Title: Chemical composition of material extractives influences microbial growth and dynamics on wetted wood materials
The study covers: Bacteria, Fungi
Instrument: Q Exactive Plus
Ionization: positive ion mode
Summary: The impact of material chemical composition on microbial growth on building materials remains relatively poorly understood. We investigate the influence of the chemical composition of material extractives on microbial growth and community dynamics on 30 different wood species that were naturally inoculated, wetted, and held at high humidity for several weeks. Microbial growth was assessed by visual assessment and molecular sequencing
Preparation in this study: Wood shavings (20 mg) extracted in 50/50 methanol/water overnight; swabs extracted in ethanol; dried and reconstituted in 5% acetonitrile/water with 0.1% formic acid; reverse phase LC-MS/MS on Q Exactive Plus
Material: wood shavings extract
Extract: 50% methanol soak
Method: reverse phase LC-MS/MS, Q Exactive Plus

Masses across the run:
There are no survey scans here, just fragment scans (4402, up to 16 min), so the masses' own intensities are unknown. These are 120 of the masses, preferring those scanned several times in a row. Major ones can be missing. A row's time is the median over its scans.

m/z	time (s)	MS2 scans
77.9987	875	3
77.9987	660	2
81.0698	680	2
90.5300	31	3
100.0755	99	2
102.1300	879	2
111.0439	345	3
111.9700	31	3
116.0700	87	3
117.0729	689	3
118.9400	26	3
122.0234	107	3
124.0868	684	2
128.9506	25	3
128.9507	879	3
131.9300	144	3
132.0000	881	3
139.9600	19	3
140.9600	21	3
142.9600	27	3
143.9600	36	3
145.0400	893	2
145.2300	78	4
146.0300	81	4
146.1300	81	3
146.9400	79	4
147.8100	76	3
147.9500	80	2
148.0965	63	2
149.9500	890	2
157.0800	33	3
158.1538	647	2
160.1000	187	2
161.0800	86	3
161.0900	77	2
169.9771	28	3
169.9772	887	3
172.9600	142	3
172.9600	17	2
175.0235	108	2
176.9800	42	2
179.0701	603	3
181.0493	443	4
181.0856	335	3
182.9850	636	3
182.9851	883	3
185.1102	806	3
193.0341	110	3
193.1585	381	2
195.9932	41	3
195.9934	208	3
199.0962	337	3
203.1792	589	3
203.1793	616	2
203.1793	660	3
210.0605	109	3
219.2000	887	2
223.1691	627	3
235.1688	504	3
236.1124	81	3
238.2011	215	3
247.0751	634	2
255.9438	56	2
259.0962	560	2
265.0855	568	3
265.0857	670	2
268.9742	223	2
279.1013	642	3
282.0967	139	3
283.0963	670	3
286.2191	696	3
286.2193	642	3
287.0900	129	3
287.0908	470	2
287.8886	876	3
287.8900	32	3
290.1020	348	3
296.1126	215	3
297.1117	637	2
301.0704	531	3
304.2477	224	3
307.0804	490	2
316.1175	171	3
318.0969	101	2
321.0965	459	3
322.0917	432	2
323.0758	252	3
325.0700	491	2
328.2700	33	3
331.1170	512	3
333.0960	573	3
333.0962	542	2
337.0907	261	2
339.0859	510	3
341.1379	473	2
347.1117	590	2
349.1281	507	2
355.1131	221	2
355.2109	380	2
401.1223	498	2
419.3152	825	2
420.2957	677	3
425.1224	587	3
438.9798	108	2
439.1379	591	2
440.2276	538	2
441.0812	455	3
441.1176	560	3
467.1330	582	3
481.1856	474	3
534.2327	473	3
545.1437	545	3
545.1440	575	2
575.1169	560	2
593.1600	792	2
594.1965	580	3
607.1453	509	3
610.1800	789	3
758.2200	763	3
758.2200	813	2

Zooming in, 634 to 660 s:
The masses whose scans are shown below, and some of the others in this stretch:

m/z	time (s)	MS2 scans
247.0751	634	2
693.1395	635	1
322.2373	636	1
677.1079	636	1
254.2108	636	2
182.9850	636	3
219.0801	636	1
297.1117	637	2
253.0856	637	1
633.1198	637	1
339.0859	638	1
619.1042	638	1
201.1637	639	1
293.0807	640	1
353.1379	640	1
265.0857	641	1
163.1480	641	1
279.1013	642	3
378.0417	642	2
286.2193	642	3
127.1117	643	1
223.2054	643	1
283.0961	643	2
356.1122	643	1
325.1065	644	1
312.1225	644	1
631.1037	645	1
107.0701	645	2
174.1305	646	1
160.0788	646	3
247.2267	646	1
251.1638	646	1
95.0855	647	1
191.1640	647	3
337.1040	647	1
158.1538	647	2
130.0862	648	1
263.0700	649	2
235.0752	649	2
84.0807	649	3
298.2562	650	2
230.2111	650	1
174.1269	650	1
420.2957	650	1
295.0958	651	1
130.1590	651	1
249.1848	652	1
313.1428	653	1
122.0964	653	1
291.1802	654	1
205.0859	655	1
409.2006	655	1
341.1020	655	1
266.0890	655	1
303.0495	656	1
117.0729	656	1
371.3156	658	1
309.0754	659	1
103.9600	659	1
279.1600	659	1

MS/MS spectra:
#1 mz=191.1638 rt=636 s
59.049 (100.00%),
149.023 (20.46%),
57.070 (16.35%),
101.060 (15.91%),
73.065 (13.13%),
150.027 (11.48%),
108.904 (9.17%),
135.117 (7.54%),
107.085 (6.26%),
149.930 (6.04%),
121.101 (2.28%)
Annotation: C10H23O3+; most likely C10H22O3 as [M+H]+. No structure assigned. Likely class: Organooxygen compounds.
Peaks:
- 57.070: C4H9+ loss of C6H14O3
- 59.049: C3H7O+ loss of C7H16O2
- 73.065: C4H9O+ loss of C6H14O2
- 101.060: C5H9O2+
- 107.085: C8H11+
Structure candidates for C10H22O3 [M+H]+, most likely first:
- 1-(1-butoxypropan-2-yloxy)propan-2-ol, CCCCOCC(C)OCC(C)O (0.17)
- 3-(3-butoxypropoxy)propan-1-ol, CCCCOCCCOCCCO (in silico) (0.03)
- something else (0.80)

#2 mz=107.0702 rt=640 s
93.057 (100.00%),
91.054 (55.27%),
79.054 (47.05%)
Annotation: C4H11O3+; most likely C4H10O3 as [M+H]+. No structure assigned. Some main peaks are unassigned, so the spectrum may be mixed.

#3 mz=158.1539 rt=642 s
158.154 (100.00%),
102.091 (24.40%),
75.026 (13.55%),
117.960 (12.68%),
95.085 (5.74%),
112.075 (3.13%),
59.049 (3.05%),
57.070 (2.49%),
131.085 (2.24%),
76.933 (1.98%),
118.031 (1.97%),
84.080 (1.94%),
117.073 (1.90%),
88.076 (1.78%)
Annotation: C9H20NO+; most likely C9H19NO as [M+H]+. No structure assigned.
Peaks:
- 57.070: C4H9+ loss of C5H11NO
- 59.049: C3H7O+ loss of C6H13N
- 84.080: C5H10N+ loss of C4H10O
- 88.076: C4H10NO+ loss of C5H10
- 95.085: C7H11+
- 102.091: C5H12NO+ loss of C4H8
- 158.154: C9H20NO+ (precursor)

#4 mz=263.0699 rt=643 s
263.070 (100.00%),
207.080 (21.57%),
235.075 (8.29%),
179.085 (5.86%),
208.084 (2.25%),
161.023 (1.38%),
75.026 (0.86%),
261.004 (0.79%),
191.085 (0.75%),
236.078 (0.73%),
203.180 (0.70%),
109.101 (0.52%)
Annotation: C17H11O3+; most likely C17H10O3 as [M+H]+. No structure assigned.
Peaks:
- 161.023: C9H5O3+ loss of C8H6
- 179.085: C14H11+ loss of C3O3
- 207.080: C15H11O+ loss of C2O2
- 235.075: C16H11O2+ loss of CO
- 263.070: C17H11O3+ (precursor)
Structure candidates for C17H10O3 [M+H]+, most likely first:
- 7-phenylfuro[3,2-h]chromen-6-one, O=c1c(-c2ccccc2)coc2c1ccc1ccoc12 (0.08)
- 4-phenylfuro[2,3-h]chromen-2-one, O=c1cc(-c2ccccc2)c2ccc3occc3c2o1 (0.04)
- something else (0.88)

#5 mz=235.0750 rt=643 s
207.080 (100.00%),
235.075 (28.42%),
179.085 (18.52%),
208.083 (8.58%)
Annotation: The ion is C16H11O2+.
Peaks:
- 179.085: C14H11+ loss of C2O2
- 207.080: C15H11O+ loss of CO
- 235.075: C16H11O2+ (precursor)

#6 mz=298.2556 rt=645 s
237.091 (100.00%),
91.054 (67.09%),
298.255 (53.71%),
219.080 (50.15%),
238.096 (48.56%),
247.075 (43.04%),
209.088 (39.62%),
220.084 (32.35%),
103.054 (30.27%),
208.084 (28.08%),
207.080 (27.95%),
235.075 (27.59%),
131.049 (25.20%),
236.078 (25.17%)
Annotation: Fragments with one fitting formula: 91.054 C7H7+. Possible markers: 91.054 (benzyl or tropylium).

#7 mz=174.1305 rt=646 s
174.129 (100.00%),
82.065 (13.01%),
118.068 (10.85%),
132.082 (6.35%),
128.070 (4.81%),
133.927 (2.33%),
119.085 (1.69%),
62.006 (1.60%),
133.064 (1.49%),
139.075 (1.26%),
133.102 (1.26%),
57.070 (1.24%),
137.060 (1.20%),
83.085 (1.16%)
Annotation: Losses from the precursor: C4H8 to 118.068. Fragments with one fitting formula: 83.085 C6H11+, 57.070 C4H9+.

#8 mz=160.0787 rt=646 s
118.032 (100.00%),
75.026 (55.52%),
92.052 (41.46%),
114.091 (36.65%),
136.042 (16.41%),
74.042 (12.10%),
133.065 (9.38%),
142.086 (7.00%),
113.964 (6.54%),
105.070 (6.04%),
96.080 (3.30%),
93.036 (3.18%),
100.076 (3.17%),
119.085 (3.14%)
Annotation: Tentative composition C7H14NOS+.
Peaks:
- 75.026: C3H7S+ loss of C4H7NO
- 92.052: C3H10NS+ loss of C4H4O
- 114.091: C6H12NO+ loss of CH2S
- 118.032: C4H8NOS+ loss of C3H6

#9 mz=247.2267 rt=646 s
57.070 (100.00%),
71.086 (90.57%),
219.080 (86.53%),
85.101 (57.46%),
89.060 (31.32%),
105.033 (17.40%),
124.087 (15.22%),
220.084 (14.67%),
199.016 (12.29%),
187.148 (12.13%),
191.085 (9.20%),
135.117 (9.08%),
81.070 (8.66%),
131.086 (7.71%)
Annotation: C14H31O3+; most likely C14H30O3 as [M+H]+. No structure assigned.
Peaks:
- 57.070: C4H9+ loss of C10H22O3
- 71.086: C5H11+ loss of C9H20O3
- 81.070: C6H9+
- 85.101: C6H13+ loss of C8H18O3
- 135.117: C10H15+
Structure candidates for C14H30O3 [M+H]+, most likely first:
- 2-(2-decoxyethoxy)ethanol, CCCCCCCCCCOCCOCCO (0.46)
- something else (0.54)

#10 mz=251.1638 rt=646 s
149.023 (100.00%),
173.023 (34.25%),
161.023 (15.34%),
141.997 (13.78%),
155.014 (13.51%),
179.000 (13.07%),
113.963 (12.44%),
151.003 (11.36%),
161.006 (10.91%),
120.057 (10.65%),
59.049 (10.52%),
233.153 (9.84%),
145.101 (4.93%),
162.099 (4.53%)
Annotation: C15H23O3+; most likely C15H22O3 as [M+H]+. No structure assigned. Some main peaks are unassigned, so the spectrum may be mixed.

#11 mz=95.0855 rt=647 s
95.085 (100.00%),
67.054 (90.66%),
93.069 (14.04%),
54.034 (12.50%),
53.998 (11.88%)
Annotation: The ion is C7H11+.
Peaks:
- 67.054: C5H7+ loss of C2H4
- 95.085: C7H11+ (precursor)

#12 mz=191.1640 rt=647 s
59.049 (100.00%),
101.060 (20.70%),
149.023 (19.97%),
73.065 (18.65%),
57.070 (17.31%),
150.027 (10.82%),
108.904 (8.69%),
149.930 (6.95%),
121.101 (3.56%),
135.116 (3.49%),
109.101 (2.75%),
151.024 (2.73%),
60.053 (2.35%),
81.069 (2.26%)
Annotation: C10H23O3+; most likely C10H22O3 as [M+H]+. No structure assigned.
Peaks:
- 57.070: C4H9+ loss of C6H14O3
- 59.049: C3H7O+ loss of C7H16O2
- 73.065: C4H9O+ loss of C6H14O2
- 101.060: C5H9O2+
Structure candidates for C10H22O3 [M+H]+, most likely first:
- 1-(1-butoxypropan-2-yloxy)propan-2-ol, CCCCOCC(C)OCC(C)O (0.17)
- 3-(3-butoxypropoxy)propan-1-ol, CCCCOCCCOCCCO (in silico) (0.03)
- something else (0.80)

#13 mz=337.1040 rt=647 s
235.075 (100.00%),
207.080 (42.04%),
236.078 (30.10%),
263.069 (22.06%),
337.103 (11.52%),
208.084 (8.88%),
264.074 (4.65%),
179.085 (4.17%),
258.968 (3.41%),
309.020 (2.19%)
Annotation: [M+Na]+ of C18H18O5; best candidate, uncertain: Diethylene glycol dibenzoate, O=C(OCCOCCOC(=O)c1ccccc1)c1ccccc1. This ion alone may not settle the call.
Peaks:
- 179.085: C14H11+ loss of C4H7NaO5
- 207.080: C15H11O+ loss of C3H7NaO4
- 235.075: C16H11O2+
- 263.069: C17H11O3+
- 337.103: C18H18NaO5+ (precursor)

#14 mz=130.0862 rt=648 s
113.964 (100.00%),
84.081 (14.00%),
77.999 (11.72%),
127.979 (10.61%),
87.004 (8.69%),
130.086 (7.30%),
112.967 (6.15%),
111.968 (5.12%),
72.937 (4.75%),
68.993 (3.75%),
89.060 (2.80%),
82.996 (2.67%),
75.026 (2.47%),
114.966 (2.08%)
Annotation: C6H12NO2+; most likely C6H11NO2 as [M+H]+. No structure assigned. Some main peaks are unassigned, so the spectrum may be mixed.

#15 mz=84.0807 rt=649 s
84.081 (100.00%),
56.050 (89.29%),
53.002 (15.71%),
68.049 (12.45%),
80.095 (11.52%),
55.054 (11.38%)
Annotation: C5H10N+; most likely C5H9N as [M+H]+. No structure assigned.
Peaks:
- 55.054: C4H7+ loss of CH3N
- 56.050: C3H6N+ loss of C2H4
- 68.049: C4H6N+ loss of CH4
- 84.081: C5H10N+ (precursor)
Structure candidates for C5H9N [M+H]+, most likely first:
- Pentanenitrile, CCCCC#N (0.22)
- 1-cyclopropylaziridine, C1CC1N1CC1 (0.20)
- 1,2,3,6-Tetrahydropyridine, C1=CCNCC1 (0.08)
- something else (0.50)

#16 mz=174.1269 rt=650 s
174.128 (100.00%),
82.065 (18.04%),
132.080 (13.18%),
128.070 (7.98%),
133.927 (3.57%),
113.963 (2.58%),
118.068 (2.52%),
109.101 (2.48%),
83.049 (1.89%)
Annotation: The ion is C12H16N+.
Peaks:
- 82.065: C5H8N+ loss of C7H8
- 109.101: C8H13+ loss of C4H3N
- 132.080: C9H10N+ loss of C3H6
- 174.128: C12H16N+ (precursor)

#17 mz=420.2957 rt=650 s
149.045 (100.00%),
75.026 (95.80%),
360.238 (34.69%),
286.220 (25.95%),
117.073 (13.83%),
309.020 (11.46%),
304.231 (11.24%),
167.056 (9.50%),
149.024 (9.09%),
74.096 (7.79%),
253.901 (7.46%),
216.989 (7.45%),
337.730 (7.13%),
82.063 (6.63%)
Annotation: Tentative formulas, best first: C22H46NO2S2+, score 0.72. Top candidate: [M+H]+ of C22H45NO2S2. Assuming C22H46NO2S2+: peaks explained: 360.238 C19H38NOS2+, 304.231 C16H34NO2S+, 286.220 C16H32NOS+, 167.056 C6H15OS2+, 149.045 C6H13S2+, 117.073 C6H13S+, 75.026 C3H7S+, 74.096 C4H12N+.

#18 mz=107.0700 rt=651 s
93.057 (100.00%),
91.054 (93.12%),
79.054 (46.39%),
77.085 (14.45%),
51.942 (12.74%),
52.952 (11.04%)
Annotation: The ion is C4H11O3+. This scan alone may not settle the call. Some main peaks are unassigned, so the spectrum may be mixed.

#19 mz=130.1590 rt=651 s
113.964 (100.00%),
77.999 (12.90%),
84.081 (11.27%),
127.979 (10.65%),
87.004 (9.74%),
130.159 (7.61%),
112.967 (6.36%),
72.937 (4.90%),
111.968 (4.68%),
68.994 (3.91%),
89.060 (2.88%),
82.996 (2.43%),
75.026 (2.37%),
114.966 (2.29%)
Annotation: Tentative composition C8H20N+. May be an in-source fragment. Some main peaks are unassigned, so the spectrum may be mixed.

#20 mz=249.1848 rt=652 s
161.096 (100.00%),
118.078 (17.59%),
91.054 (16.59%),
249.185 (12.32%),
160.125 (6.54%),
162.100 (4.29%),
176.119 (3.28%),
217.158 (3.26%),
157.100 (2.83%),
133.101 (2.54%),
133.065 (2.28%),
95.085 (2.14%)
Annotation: The ion is C16H25O2+. May be an in-source fragment.
Peaks:
- 91.054: C7H7+ loss of C9H18O2
- 118.078: C9H10+•
- 161.096: C11H13O+ loss of C5H12O
- 249.185: C16H25O2+ (precursor)

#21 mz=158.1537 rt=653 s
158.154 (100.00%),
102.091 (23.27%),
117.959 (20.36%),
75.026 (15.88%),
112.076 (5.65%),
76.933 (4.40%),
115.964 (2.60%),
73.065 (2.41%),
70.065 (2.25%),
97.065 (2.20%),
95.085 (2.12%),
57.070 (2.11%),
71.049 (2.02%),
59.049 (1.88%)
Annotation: C9H20NO+; most likely C9H19NO as [M+H]+. No structure assigned.

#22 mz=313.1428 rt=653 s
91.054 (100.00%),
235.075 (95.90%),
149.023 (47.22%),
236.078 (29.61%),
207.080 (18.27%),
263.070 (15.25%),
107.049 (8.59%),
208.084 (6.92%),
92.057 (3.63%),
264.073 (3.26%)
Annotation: The ion is C19H21O4+. Likely class: Benzene and substituted derivatives.
Peaks:
- 91.054: C7H7+
- 107.049: C7H7O+
- 149.023: C8H5O3+ loss of C11H16O
- 207.080: C15H11O+ loss of C4H10O3
- 235.075: C16H11O2+

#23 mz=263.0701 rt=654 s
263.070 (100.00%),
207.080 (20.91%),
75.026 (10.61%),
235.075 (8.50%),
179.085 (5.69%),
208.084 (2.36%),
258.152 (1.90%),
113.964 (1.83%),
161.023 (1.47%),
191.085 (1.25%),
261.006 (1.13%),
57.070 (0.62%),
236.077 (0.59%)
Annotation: The ion is C17H11O3+. May be an in-source fragment.
Peaks:
- 161.023: C9H5O3+ loss of C8H6
- 179.085: C14H11+ loss of C3O3
- 191.085: C15H11+ loss of C2O3
- 207.080: C15H11O+ loss of C2O2
- 235.075: C16H11O2+ loss of CO
- 263.070: C17H11O3+ (precursor)

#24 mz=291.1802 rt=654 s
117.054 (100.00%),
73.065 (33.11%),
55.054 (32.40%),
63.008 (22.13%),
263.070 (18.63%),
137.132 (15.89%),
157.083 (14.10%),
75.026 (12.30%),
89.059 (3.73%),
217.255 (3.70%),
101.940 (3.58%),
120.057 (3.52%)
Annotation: C14H27O6+; most likely C14H26O6 as [M+H]+. No structure assigned.
Peaks:
- 55.054: C4H7+
- 63.008: CH3O3+
- 73.065: C4H9O+
- 117.054: C5H9O3+ loss of C9H18O3
- 137.132: C10H17+ loss of C4H10O6
Structure candidates for C14H26O6 [M+H]+, most likely first:
- CC(OC(=O)OC(C)(C)C)C(C)OC(=O)OC(C)(C)C (0.08)
- CC(C)COC(=O)OC(C)C(C)OC(=O)OCC(C)C (0.04)
- butan-2-yl 3-butan-2-yloxycarbonyloxybutan-2-yl carbonate, CCC(C)OC(=O)OC(C)C(C)OC(=O)OC(C)CC (0.04)
- something else (0.84)

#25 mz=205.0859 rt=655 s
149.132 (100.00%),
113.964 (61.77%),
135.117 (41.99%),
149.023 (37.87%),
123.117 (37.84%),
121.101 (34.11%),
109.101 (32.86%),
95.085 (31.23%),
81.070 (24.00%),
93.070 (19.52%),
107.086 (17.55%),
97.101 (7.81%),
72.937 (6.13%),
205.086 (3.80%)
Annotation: The ion is C12H13O3+. Some main peaks are unassigned, so the spectrum may be mixed.

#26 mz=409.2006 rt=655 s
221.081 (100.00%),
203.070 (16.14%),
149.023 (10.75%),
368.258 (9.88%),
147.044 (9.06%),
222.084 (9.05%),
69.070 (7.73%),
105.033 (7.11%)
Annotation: C25H29O5+; most likely C25H28O5 as [M+H]+. No structure assigned.
Peaks:
- 69.070: C5H9+
- 105.033: C7H5O+
- 147.044: C9H7O2+
- 149.023: C8H5O3+
- 203.070: C12H11O3+
- 221.081: C12H13O4+ loss of C13H16O

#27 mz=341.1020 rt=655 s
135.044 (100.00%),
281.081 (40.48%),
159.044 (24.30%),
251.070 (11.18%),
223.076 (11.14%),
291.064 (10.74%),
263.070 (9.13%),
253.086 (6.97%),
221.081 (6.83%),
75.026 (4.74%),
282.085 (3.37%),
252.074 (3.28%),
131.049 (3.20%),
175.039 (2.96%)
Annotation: C19H17O6+; most likely C19H16O6 as [M+H]+. No structure assigned.
Peaks:
- 135.044: C8H7O2+
- 159.044: C10H7O2+ loss of C9H10O4
- 221.081: C12H13O4+ loss of C7H4O2
- 223.076: C15H11O2+ loss of C4H6O4
- 251.070: C16H11O3+ loss of C3H6O3
- 253.086: C16H13O3+ loss of C3H4O3
- 263.070: C17H11O3+ loss of C2H6O3
- 281.081: C17H13O4+ loss of C2H4O2
- 291.064: C18H11O4+

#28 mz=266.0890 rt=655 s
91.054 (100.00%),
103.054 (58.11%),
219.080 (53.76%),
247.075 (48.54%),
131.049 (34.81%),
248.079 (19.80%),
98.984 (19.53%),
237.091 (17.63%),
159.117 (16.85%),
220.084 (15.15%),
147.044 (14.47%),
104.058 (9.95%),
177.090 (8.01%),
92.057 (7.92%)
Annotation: Fragments with one fitting formula: 103.054 C8H7+, 91.054 C7H7+. Possible markers: 91.054 (benzyl or tropylium).

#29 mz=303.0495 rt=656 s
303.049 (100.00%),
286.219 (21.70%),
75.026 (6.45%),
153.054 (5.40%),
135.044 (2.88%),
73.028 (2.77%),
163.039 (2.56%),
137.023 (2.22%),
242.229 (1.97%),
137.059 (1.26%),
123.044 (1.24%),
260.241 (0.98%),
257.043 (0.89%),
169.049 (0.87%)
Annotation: Fragments with one fitting formula: 123.044 C7H7O2+, 73.028 C3H5O2+.

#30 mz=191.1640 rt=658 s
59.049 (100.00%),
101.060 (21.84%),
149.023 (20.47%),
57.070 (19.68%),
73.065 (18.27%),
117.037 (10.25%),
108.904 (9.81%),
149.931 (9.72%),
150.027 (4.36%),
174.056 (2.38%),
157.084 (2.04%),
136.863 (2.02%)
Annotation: C10H23O3+; most likely C10H22O3 as [M+H]+. No structure assigned. Likely class: Organooxygen compounds.
Peaks:
- 57.070: C4H9+ loss of C6H14O3
- 59.049: C3H7O+ loss of C7H16O2
- 73.065: C4H9O+ loss of C6H14O2
- 101.060: C5H9O2+
Structure candidates for C10H22O3 [M+H]+, most likely first:
- 1-(1-butoxypropan-2-yloxy)propan-2-ol, CCCCOCC(C)OCC(C)O (0.17)
- 3-(3-butoxypropoxy)propan-1-ol, CCCCOCCCOCCCO (in silico) (0.03)
- something else (0.80)

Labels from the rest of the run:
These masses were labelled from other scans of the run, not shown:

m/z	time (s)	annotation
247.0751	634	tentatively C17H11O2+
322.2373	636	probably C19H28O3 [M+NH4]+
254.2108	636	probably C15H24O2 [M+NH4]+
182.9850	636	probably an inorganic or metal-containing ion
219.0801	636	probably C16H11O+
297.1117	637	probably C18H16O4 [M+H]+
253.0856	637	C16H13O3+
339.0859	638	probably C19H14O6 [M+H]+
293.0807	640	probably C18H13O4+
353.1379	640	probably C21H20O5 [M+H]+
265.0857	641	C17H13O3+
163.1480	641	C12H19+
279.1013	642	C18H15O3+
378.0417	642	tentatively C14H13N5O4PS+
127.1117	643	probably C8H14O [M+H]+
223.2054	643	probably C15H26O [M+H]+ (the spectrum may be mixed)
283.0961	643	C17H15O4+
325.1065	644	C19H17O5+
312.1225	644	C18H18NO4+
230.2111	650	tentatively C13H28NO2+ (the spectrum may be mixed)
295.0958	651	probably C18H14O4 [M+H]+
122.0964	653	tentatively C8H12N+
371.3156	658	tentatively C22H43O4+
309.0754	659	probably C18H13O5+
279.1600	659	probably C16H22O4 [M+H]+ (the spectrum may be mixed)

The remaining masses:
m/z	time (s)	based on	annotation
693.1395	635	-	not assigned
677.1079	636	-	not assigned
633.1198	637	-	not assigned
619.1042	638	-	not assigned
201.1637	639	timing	probably [M+H-2H2O]+ of the molecule that gives 254.2108 (C15H24O2)
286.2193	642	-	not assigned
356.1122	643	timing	probably [M+NH4]+ of the molecule that gives 339.0859 (C19H14O6)
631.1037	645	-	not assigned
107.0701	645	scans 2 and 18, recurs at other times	probably C4H10O3 [M+H]+ (the spectrum may be mixed) (perhaps background, or a peak's tail)
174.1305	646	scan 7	not assigned
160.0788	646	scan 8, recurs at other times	tentatively C7H14NOS+ (perhaps background, or a peak's tail)
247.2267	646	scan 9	probably C14H30O3 [M+H]+
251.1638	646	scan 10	probably C15H22O3 [M+H]+ (the spectrum may be mixed)
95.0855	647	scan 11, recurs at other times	C7H11+ (perhaps background, or a peak's tail)
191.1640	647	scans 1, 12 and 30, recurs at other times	probably C10H22O3 [M+H]+ (perhaps background, or a peak's tail)
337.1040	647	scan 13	tentatively Diethylene glycol dibenzoate, C18H18O5 [M+Na]+, usually a lab contaminant
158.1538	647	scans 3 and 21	probably C9H19NO [M+H]+
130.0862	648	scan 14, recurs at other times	probably C6H11NO2 [M+H]+ (the spectrum may be mixed) (perhaps background, or a peak's tail)
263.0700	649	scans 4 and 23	probably C17H10O3 [M+H]+
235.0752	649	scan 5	C16H11O2+
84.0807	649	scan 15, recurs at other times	probably C5H9N [M+H]+ (perhaps background, or a peak's tail)
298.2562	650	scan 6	not assigned
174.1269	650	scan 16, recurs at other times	C12H16N+ (perhaps background, or a peak's tail)
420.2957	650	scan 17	not assigned
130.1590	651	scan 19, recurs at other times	tentatively C8H20N+ (the spectrum may be mixed) (perhaps background, or a peak's tail)
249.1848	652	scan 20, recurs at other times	C16H25O2+ (perhaps background, or a peak's tail)
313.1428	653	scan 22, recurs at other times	C19H21O4+ (perhaps background, or a peak's tail)
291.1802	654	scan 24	probably C14H26O6 [M+H]+
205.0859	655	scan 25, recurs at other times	probably C12H13O3+ (the spectrum may be mixed) (perhaps background, or a peak's tail)
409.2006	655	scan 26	probably C25H28O5 [M+H]+
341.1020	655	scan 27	probably C19H16O6 [M+H]+
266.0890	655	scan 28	not assigned
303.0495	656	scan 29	not assigned
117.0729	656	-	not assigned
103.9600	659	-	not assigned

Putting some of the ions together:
- At 636 s, 2 masses probably come from one molecule, C15H24O2: 254.2108 [M+NH4]+ and 201.1637 [M+H-2H2O]+.
- At 638 s, 2 masses probably come from one molecule, C19H14O6: 339.0859 [M+H]+ and 356.1122 [M+NH4]+.